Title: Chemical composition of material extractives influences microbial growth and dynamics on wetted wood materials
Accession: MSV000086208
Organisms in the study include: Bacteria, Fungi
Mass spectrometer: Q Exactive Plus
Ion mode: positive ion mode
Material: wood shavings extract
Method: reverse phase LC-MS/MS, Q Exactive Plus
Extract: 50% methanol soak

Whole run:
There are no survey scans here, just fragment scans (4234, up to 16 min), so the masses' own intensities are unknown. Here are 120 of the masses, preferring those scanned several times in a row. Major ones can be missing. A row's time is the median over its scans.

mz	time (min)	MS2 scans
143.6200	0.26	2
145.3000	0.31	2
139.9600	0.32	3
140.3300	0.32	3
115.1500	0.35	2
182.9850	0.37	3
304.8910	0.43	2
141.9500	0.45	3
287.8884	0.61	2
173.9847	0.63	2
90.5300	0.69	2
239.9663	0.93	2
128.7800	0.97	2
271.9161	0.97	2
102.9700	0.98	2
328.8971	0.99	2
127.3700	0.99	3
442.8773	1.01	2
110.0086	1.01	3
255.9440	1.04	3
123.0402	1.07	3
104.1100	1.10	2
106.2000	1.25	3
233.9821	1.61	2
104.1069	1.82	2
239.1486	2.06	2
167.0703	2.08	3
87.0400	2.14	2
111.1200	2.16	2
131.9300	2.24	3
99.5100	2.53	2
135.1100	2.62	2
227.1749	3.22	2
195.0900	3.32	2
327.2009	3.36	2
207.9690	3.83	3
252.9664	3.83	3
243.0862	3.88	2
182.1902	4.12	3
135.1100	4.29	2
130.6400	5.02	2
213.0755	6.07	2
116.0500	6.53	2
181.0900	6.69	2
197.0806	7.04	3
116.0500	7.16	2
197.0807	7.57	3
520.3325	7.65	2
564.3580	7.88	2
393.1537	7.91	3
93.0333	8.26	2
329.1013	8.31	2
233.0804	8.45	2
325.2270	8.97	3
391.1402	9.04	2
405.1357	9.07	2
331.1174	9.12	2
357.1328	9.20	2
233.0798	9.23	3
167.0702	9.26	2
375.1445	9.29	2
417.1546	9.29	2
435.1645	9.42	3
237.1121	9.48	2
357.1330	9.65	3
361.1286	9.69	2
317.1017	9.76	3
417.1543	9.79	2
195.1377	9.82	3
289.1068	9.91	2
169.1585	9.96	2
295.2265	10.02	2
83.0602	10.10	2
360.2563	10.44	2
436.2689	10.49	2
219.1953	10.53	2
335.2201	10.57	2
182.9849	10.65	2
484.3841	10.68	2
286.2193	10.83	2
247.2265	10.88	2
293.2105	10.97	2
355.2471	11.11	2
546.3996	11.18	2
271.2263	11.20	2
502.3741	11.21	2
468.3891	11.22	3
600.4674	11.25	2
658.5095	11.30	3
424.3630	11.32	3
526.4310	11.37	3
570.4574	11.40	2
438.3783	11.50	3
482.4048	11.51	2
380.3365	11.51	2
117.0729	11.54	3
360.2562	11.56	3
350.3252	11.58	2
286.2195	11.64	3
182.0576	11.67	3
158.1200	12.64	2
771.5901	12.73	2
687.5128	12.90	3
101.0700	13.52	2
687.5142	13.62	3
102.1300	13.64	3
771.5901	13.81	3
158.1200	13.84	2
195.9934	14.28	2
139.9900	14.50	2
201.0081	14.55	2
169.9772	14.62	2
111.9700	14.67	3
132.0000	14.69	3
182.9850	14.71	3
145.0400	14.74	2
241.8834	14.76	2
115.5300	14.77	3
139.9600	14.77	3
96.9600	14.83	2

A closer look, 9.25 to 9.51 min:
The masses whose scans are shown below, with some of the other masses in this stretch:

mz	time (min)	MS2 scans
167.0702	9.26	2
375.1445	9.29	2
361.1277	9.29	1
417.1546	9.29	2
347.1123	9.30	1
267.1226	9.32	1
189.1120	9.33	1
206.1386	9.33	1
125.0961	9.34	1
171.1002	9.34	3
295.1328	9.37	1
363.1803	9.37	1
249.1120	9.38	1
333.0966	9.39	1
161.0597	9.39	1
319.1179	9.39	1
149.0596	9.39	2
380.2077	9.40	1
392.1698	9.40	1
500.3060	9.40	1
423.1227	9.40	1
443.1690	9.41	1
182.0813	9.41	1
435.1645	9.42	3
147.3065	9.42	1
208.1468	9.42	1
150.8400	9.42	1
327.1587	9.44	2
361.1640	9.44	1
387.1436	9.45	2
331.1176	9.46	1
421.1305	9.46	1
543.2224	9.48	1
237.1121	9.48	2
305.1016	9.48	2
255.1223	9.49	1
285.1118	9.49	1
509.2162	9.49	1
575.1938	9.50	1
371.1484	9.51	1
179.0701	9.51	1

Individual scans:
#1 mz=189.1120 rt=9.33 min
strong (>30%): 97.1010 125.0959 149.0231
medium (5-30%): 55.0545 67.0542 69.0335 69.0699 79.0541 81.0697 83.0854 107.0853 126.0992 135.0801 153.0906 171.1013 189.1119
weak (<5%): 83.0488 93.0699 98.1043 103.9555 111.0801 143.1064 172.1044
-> C9H16O4, seen as [M+H]+. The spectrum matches Azelaic acid, O=C(O)CCCCCCCC(=O)O (MSI level 2). In shorthand, FA 9:1;O2.
Annotated peaks: m/z 55.0545 C4H7+ | m/z 67.0542 C5H7+ | m/z 69.0335 C4H5O+ | m/z 69.0699 C5H9+ | m/z 79.0541 C6H7+ | m/z 81.0697 C6H9+ | m/z 83.0488 C5H7O+ | m/z 83.0854 C6H11+ | m/z 93.0699 C7H9+ | m/z 97.1010 C7H13+ (loss of C2H4O4) | m/z 107.0853 C8H11+ | m/z 111.0801 C7H11O+ (loss of C2H6O3) | m/z 125.0959 C8H13O+ (loss of CH2O2 + H2O) | m/z 135.0801 C9H11O+ (loss of 3 H2O) | m/z 143.1064 C8H15O2+ (loss of CH2O2) | m/z 153.0906 C9H13O2+ (loss of 2 H2O) | m/z 171.1013 C9H15O3+ (loss of H2O) | m/z 189.1119 precursor

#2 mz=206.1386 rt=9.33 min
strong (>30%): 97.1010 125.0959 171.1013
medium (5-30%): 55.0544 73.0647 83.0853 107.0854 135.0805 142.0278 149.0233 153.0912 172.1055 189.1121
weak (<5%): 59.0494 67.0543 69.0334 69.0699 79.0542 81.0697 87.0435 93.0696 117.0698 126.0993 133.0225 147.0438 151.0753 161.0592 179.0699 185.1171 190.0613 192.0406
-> Comes out with scan 1, and together they fit one molecule, C9H16O4, as [M+H]+ there and [M+NH4]+ here. So this ion is probably C9H20NO4+.
Ranked candidates for C9H16O4 [M+NH4]+: 0.36 Azelaic acid, O=C(O)CCCCCCCC(=O)O | 0.64 something else
Annotated peaks: m/z 55.0544 C4H7+ | m/z 73.0647 C4H9O+ | m/z 83.0853 C6H11+ | m/z 97.1010 C7H13+ | m/z 107.0854 C8H11+ | m/z 125.0959 C8H13O+ | m/z 135.0805 C9H11O+ | m/z 153.0912 C9H13O2+ (loss of 2 H2O + NH3) | m/z 171.1013 C9H15O3+ (loss of H2O + NH3) | m/z 189.1121 C9H17O4+ (loss of NH3)

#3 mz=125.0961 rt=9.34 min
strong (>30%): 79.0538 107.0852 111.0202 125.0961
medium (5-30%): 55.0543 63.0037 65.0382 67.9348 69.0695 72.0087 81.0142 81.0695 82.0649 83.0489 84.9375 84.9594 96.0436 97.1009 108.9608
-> Ion formula C8H13O+; adduct and structure open. (p = 0.95).
Ranked candidates for C8H12O [M+H]+: 0.09 2,3-Dimethyl-2-cyclohexen-1-one, CC1=C(C)C(=O)CCC1 | 0.09 2-methylhepta-2,4-dienal, CCC=CC=C(C)C=O | 0.09 3-methyl-2-methylidenecyclohexan-1-one, C=C1C(=O)CCCC1C | 0.03 4,5-dimethylcyclopent-2-ene-1-carbaldehyde, CC1C=CC(C=O)C1C | 0.70 something else
Annotated peaks: m/z 55.0543 C4H7+ (loss of C4H6O) | m/z 65.0382 C5H5+ (loss of C3H8O) | m/z 69.0695 C5H9+ (loss of C3H4O) | m/z 79.0538 C6H7+ (loss of C2H6O) | m/z 81.0695 C6H9+ (loss of C2H4O) | m/z 83.0489 C5H7O+ (loss of C3H6) | m/z 97.1009 C7H13+ (loss of CO) | m/z 107.0852 C8H11+ (loss of H2O) | m/z 125.0961 precursor

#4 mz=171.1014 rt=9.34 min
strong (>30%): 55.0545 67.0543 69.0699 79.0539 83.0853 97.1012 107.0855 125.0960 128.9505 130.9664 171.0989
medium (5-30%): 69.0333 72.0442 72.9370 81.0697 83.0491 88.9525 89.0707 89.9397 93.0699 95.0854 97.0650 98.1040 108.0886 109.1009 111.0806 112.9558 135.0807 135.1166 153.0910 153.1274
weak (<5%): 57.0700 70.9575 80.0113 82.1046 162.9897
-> Ion formula C9H15O3+; adduct and structure open. (p = 1.00). Likely class: Lactones.
Annotated peaks: m/z 55.0545 C4H7+ | m/z 57.0700 C4H9+ | m/z 67.0543 C5H7+ | m/z 69.0333 C4H5O+ | m/z 69.0699 C5H9+ | m/z 79.0539 C6H7+ (loss of C3H8O3) | m/z 81.0697 C6H9+ (loss of C3H6O3) | m/z 83.0491 C5H7O+ (loss of C4H8O2) | m/z 83.0853 C6H11+ (loss of C3H4O3) | m/z 93.0699 C7H9+ (loss of C2H6O3) | m/z 95.0854 C7H11+ (loss of C2H4O3) | m/z 97.0650 C6H9O+ (loss of C3H6O2) | m/z 97.1012 C7H13+ (loss of C2H2O3) | m/z 107.0855 C8H11+ (loss of CH2O2 + H2O) | m/z 109.1009 C8H13+ (loss of CH2O3) | m/z 111.0806 C7H11O+ (loss of C2H4O2) | m/z 125.0960 C8H13O+ (loss of CH2O2) | m/z 135.0807 C9H11O+ (loss of 2 H2O) | m/z 153.0910 C9H13O2+ (loss of H2O)

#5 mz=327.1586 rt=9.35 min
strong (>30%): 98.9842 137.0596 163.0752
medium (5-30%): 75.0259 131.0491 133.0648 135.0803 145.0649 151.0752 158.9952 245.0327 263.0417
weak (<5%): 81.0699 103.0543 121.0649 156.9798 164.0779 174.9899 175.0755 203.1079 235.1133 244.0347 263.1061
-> Ion formula C20H23O4+; adduct and structure open. (p = 1.00).
Annotated peaks: m/z 131.0491 C9H7O+ | m/z 133.0648 C9H9O+ | m/z 135.0803 C9H11O+ | m/z 137.0596 C8H9O2+ | m/z 145.0649 C10H9O+ | m/z 151.0752 C9H11O2+ | m/z 163.0752 C10H11O2+

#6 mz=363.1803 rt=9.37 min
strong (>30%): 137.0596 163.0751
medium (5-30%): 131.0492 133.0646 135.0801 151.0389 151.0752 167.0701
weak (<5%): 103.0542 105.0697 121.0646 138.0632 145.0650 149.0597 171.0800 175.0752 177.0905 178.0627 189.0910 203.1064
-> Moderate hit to Secoisolariciresinol, COc1cc(CC(CO)C(CO)Cc2ccc(O)c(OC)c2)ccc1O; C20H26O6 as [M+H]+. The formula is firmer than the structure.
Annotated peaks: m/z 103.0542 C8H7+ | m/z 105.0697 C8H9+ | m/z 131.0492 C9H7O+ | m/z 133.0646 C9H9O+ | m/z 135.0801 C9H11O+ | m/z 137.0596 C8H9O2+ | m/z 145.0650 C10H9O+ | m/z 151.0752 C9H11O2+ | m/z 163.0751 C10H11O2+ | m/z 171.0800 C12H11O+ | m/z 175.0752 C11H11O2+ | m/z 189.0910 C12H13O2+ | m/z 203.1064 C13H15O2+

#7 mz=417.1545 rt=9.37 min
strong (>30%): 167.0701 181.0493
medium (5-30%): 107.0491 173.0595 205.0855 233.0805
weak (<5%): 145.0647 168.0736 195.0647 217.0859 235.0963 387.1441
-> Ion formula C22H25O8+; adduct and structure open. (p = 0.99). Likely class: Furanoid lignans.
Ranked candidates for C22H26O9 [M+H-H2O]+: 0.34 Ciwujiatone, COc1cc(C(=O)C2COC(c3cc(OC)c(O)c(OC)c3)C2CO)cc(OC)c1O | 0.66 something else
Annotated peaks: m/z 107.0491 C7H7O+ | m/z 167.0701 C9H11O3+ | m/z 173.0595 C11H9O2+ | m/z 181.0493 C9H9O4+ | m/z 205.0855 C12H13O3+ | m/z 217.0859 C13H13O3+ | m/z 233.0805 C13H13O4+

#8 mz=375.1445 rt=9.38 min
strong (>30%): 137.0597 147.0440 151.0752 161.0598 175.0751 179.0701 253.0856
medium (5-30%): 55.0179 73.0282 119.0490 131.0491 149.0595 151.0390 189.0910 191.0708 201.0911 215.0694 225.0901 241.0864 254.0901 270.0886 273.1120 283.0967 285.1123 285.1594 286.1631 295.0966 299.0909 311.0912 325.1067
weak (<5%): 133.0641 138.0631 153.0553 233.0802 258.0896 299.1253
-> Ion formula C20H23O7+; adduct and structure open. (p = 0.98).
Ranked candidates for C20H22O7 [M+H]+: 0.18 COc1cc(C2Oc3c(OC)cc(C(=O)CCO)cc3C2CO)ccc1O | 0.03 COc1cc(C2Oc3cc(C=CCO)cc(OC)c3OC2CO)ccc1O | 0.79 something else
Annotated peaks: m/z 55.0179 C3H3O+ | m/z 73.0282 C3H5O2+ | m/z 119.0490 C8H7O+ | m/z 131.0491 C9H7O+ | m/z 133.0641 C9H9O+ | m/z 137.0597 C8H9O2+ | m/z 147.0440 C9H7O2+ | m/z 149.0595 C9H9O2+ | m/z 151.0390 C8H7O3+ | m/z 151.0752 C9H11O2+ | m/z 153.0553 C8H9O3+ | m/z 161.0598 C10H9O2+ | m/z 175.0751 C11H11O2+ | m/z 179.0701 C10H11O3+ | m/z 189.0910 C12H13O2+ | m/z 191.0708 C11H11O3+ | m/z 201.0911 C13H13O2+ | m/z 215.0694 C13H11O3+ | m/z 225.0901 C15H13O2+ | m/z 233.0802 C13H13O4+ | m/z 241.0864 C15H13O3+ | m/z 253.0856 C16H13O3+ | m/z 273.1120 C16H17O4+ | m/z 283.0967 C17H15O4+ (loss of C3H8O3) | m/z 285.1123 C17H17O4+ (loss of C3H6O3) | m/z 295.0966 C18H15O4+ | m/z 299.0909 C17H15O5+ (loss of C3H8O2) | m/z 299.1253 C18H19O4+ (loss of C2H4O3) | m/z 311.0912 C18H15O5+ | m/z 325.1067 C19H17O5+

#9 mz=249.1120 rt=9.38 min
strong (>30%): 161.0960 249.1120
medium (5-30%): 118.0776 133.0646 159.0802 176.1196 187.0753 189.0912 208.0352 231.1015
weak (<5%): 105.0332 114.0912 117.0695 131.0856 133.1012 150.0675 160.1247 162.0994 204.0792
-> Ion formula C14H17O4+; adduct and structure open. (p = 0.99).
Annotated peaks: m/z 133.0646 C9H9O+ | m/z 133.1012 C10H13+ | m/z 159.0802 C11H11O+ (loss of C3H6O3) | m/z 161.0960 C11H13O+ (loss of C3H4O3) | m/z 187.0753 C12H11O2+ (loss of C2H6O2) | m/z 189.0912 C12H13O2+ (loss of C2H4O2) | m/z 231.1015 C14H15O3+ (loss of H2O) | m/z 249.1120 precursor

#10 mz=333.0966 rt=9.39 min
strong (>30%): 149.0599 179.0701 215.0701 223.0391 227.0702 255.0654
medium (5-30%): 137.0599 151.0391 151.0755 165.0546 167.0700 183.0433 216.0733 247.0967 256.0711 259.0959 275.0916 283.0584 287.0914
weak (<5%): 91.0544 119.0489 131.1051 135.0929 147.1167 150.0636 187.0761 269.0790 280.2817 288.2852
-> Likely formula C17H16O7 ([M+H]+, ion C17H17O7+). (p = 0.93).
Annotated peaks: m/z 91.0544 C7H7+ | m/z 119.0489 C8H7O+ | m/z 137.0599 C8H9O2+ | m/z 149.0599 C9H9O2+ | m/z 151.0391 C8H7O3+ | m/z 151.0755 C9H11O2+ | m/z 165.0546 C9H9O3+ | m/z 167.0700 C9H11O3+ | m/z 179.0701 C10H11O3+ | m/z 183.0433 C12H7O2+ | m/z 215.0701 C13H11O3+ | m/z 227.0702 C14H11O3+ | m/z 247.0967 C14H15O4+ (loss of C3H2O3) | m/z 255.0654 C15H11O4+ (loss of C2H6O3) | m/z 259.0959 C15H15O4+ (loss of C2H2O3) | m/z 269.0790 C16H13O4+ (loss of CH2O2 + H2O) | m/z 275.0916 C15H15O5+ (loss of C2H2O2) | m/z 283.0584 C16H11O5+ | m/z 287.0914 C16H15O5+ (loss of CH2O2)

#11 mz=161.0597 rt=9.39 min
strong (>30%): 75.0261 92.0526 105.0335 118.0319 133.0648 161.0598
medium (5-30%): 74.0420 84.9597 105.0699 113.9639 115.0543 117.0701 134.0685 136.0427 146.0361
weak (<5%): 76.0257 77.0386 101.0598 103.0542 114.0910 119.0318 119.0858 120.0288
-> Ion formula C10H9O2+; adduct and structure open. (p = 1.00).
Annotated peaks: m/z 103.0542 C8H7+ (loss of C2H2O2) | m/z 105.0335 C7H5O+ (loss of C3H4O) | m/z 105.0699 C8H9+ (loss of C2O2) | m/z 115.0543 C9H7+ (loss of CH2O2) | m/z 117.0701 C9H9+ (loss of CO2) | m/z 133.0648 C9H9O+ (loss of CO) | m/z 161.0598 precursor

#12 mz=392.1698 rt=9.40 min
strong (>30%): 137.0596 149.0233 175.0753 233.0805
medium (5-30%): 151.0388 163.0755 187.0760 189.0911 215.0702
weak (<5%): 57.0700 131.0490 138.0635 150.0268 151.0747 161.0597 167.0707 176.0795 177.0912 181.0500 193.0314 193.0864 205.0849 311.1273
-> Likely formula C20H22O7 ([M+NH4]+, ion C20H26NO7+). (p = 0.99).
Ranked candidates for C20H22O7 [M+NH4]+: 0.28 Nortrachelogenin, COc1cc(CC2COC(=O)C2(O)Cc2ccc(O)c(OC)c2)ccc1O | 0.10 Hydroxymatairesinol, COc1cc(CC2C(=O)OCC2C(O)c2ccc(O)c(OC)c2)ccc1O | 0.62 something else
Annotated peaks: m/z 131.0490 C9H7O+ | m/z 137.0596 C8H9O2+ | m/z 149.0233 C8H5O3+ | m/z 151.0388 C8H7O3+ | m/z 163.0755 C10H11O2+ | m/z 175.0753 C11H11O2+ | m/z 187.0760 C12H11O2+ | m/z 189.0911 C12H13O2+ | m/z 215.0702 C13H11O3+ | m/z 233.0805 C13H13O4+

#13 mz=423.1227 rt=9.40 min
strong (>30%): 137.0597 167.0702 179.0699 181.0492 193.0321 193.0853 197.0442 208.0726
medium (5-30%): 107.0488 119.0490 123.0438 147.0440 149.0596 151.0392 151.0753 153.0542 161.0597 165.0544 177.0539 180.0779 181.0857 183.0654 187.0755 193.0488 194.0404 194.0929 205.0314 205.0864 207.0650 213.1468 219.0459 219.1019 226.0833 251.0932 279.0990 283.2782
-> Tentative formulas, best first: C27H19O5+ 0.26.

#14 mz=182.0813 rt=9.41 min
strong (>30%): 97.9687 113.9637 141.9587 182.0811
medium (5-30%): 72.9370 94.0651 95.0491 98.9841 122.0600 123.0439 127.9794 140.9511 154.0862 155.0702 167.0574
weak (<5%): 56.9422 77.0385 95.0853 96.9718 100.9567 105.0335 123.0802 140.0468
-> Best ion formula, uncertain: C9H12NO3+. Much of the strong signal is not assigned to this ion.

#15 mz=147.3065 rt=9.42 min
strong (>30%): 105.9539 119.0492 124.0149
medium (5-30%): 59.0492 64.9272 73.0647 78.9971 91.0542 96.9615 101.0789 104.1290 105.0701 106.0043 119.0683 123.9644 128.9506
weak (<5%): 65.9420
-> No annotation.

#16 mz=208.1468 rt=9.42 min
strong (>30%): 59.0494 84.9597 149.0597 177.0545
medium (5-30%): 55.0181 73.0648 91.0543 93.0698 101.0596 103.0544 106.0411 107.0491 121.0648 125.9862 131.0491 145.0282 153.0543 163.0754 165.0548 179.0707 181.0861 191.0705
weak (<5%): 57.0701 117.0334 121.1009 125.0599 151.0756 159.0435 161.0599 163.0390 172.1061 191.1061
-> By mass alone: 59.0494 C3H7O+.

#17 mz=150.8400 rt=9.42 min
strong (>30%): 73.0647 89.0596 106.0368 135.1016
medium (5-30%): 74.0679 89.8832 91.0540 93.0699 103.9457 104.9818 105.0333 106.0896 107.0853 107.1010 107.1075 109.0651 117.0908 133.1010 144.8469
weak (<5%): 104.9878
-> No annotation.

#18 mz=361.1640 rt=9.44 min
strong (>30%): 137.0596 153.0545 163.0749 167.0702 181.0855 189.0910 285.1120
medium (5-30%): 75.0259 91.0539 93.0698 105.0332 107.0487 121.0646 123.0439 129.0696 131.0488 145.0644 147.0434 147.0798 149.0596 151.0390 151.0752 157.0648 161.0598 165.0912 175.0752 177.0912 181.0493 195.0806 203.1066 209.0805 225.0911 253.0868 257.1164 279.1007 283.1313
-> Ion formula C20H25O6+; adduct and structure open. (p = 1.00).
Annotated peaks: m/z 91.0539 C7H7+ | m/z 93.0698 C7H9+ | m/z 105.0332 C7H5O+ | m/z 107.0487 C7H7O+ | m/z 121.0646 C8H9O+ | m/z 123.0439 C7H7O2+ | m/z 129.0696 C10H9+ | m/z 131.0488 C9H7O+ | m/z 137.0596 C8H9O2+ | m/z 145.0644 C10H9O+ | m/z 147.0434 C9H7O2+ | m/z 147.0798 C10H11O+ | m/z 149.0596 C9H9O2+ | m/z 151.0390 C8H7O3+ | m/z 151.0752 C9H11O2+ | m/z 153.0545 C8H9O3+ | m/z 157.0648 C11H9O+ | m/z 161.0598 C10H9O2+ | m/z 163.0749 C10H11O2+ | m/z 165.0912 C10H13O2+ | m/z 167.0702 C9H11O3+ | m/z 175.0752 C11H11O2+ | m/z 177.0912 C11H13O2+ | m/z 181.0493 C9H9O4+ | m/z 181.0855 C10H13O3+ | m/z 189.0910 C12H13O2+ | m/z 195.0806 C14H11O+ | m/z 203.1066 C13H15O2+ | m/z 209.0805 C11H13O4+ | m/z 225.0911 C15H13O2+ | m/z 257.1164 C16H17O3+ | m/z 279.1007 C18H15O3+ | m/z 283.1313 C18H19O3+ (loss of C2H6O3) | m/z 285.1120 C17H17O4+ (loss of C3H8O2)

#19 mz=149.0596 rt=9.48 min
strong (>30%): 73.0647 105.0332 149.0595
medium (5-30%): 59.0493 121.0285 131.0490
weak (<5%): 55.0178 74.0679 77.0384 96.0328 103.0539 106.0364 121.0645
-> Ion formula C9H9O2+; adduct and structure open. (p = 0.98).
Annotated peaks: m/z 55.0178 C3H3O+ (loss of C6H6O) | m/z 105.0332 C7H5O+ (loss of C2H4O) | m/z 121.0285 C7H5O2+ (loss of C2H4) | m/z 121.0645 C8H9O+ (loss of CO) | m/z 131.0490 C9H7O+ (loss of H2O) | m/z 149.0595 precursor

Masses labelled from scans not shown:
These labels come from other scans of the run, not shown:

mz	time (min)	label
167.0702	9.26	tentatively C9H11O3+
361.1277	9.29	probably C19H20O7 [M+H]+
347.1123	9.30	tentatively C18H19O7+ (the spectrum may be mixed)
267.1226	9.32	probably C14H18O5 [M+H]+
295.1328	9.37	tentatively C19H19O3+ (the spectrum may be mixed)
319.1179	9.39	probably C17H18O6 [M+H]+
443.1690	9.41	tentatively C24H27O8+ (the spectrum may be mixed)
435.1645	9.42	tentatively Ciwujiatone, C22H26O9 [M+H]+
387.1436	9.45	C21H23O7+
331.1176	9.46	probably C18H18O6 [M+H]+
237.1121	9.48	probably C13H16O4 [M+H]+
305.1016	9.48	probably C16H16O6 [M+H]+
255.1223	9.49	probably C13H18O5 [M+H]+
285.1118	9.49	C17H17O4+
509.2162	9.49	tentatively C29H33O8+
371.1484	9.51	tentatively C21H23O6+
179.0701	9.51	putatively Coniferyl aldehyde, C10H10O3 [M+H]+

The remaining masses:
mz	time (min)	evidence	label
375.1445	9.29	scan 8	C20H23O7+
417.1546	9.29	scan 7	C22H25O8+
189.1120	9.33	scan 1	putatively Azelaic acid, C9H16O4 [M+H]+
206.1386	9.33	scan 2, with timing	probably [M+NH4]+ of the molecule that gives 189.1120 (putatively Azelaic acid)
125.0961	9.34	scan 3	C8H13O+
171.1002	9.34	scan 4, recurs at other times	C9H15O3+ (perhaps background, or a peak's tail)
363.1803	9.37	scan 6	tentatively Secoisolariciresinol or an isomer, C20H26O6 [M+H]+
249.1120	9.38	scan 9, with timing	probably [M+H-H2O]+ of the molecule that gives 267.1226 (C14H18O5)
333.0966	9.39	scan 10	probably C17H16O7 [M+H]+
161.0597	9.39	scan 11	C10H9O2+
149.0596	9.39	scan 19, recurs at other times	C9H9O2+ (perhaps background, or a peak's tail)
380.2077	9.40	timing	probably [M+NH4]+ of the molecule that gives 363.1803 (tentatively Secoisolariciresinol or an isomer)
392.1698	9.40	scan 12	probably C20H22O7 [M+NH4]+
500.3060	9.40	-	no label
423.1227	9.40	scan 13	no label
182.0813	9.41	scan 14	tentatively C9H12NO3+ (the spectrum may be mixed)
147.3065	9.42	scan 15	no label
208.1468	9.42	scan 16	no label
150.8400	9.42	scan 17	no label
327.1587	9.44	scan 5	C20H23O4+
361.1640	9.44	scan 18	C20H25O6+
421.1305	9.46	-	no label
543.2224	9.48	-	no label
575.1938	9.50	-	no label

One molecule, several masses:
- At 9.32 min, 2 masses probably come from one molecule, C14H18O5: 267.1226 [M+H]+ and 249.1120 [M+H-H2O]+.
- At 9.33 min, 2 masses probably come from one molecule, putatively Azelaic acid (C9H16O4): 189.1120 [M+H]+ and 206.1386 [M+NH4]+.
- At 9.37 min, 2 masses probably come from one molecule, tentatively Secoisolariciresinol or an isomer (C20H26O6): 363.1803 [M+H]+ and 380.2077 [M+NH4]+.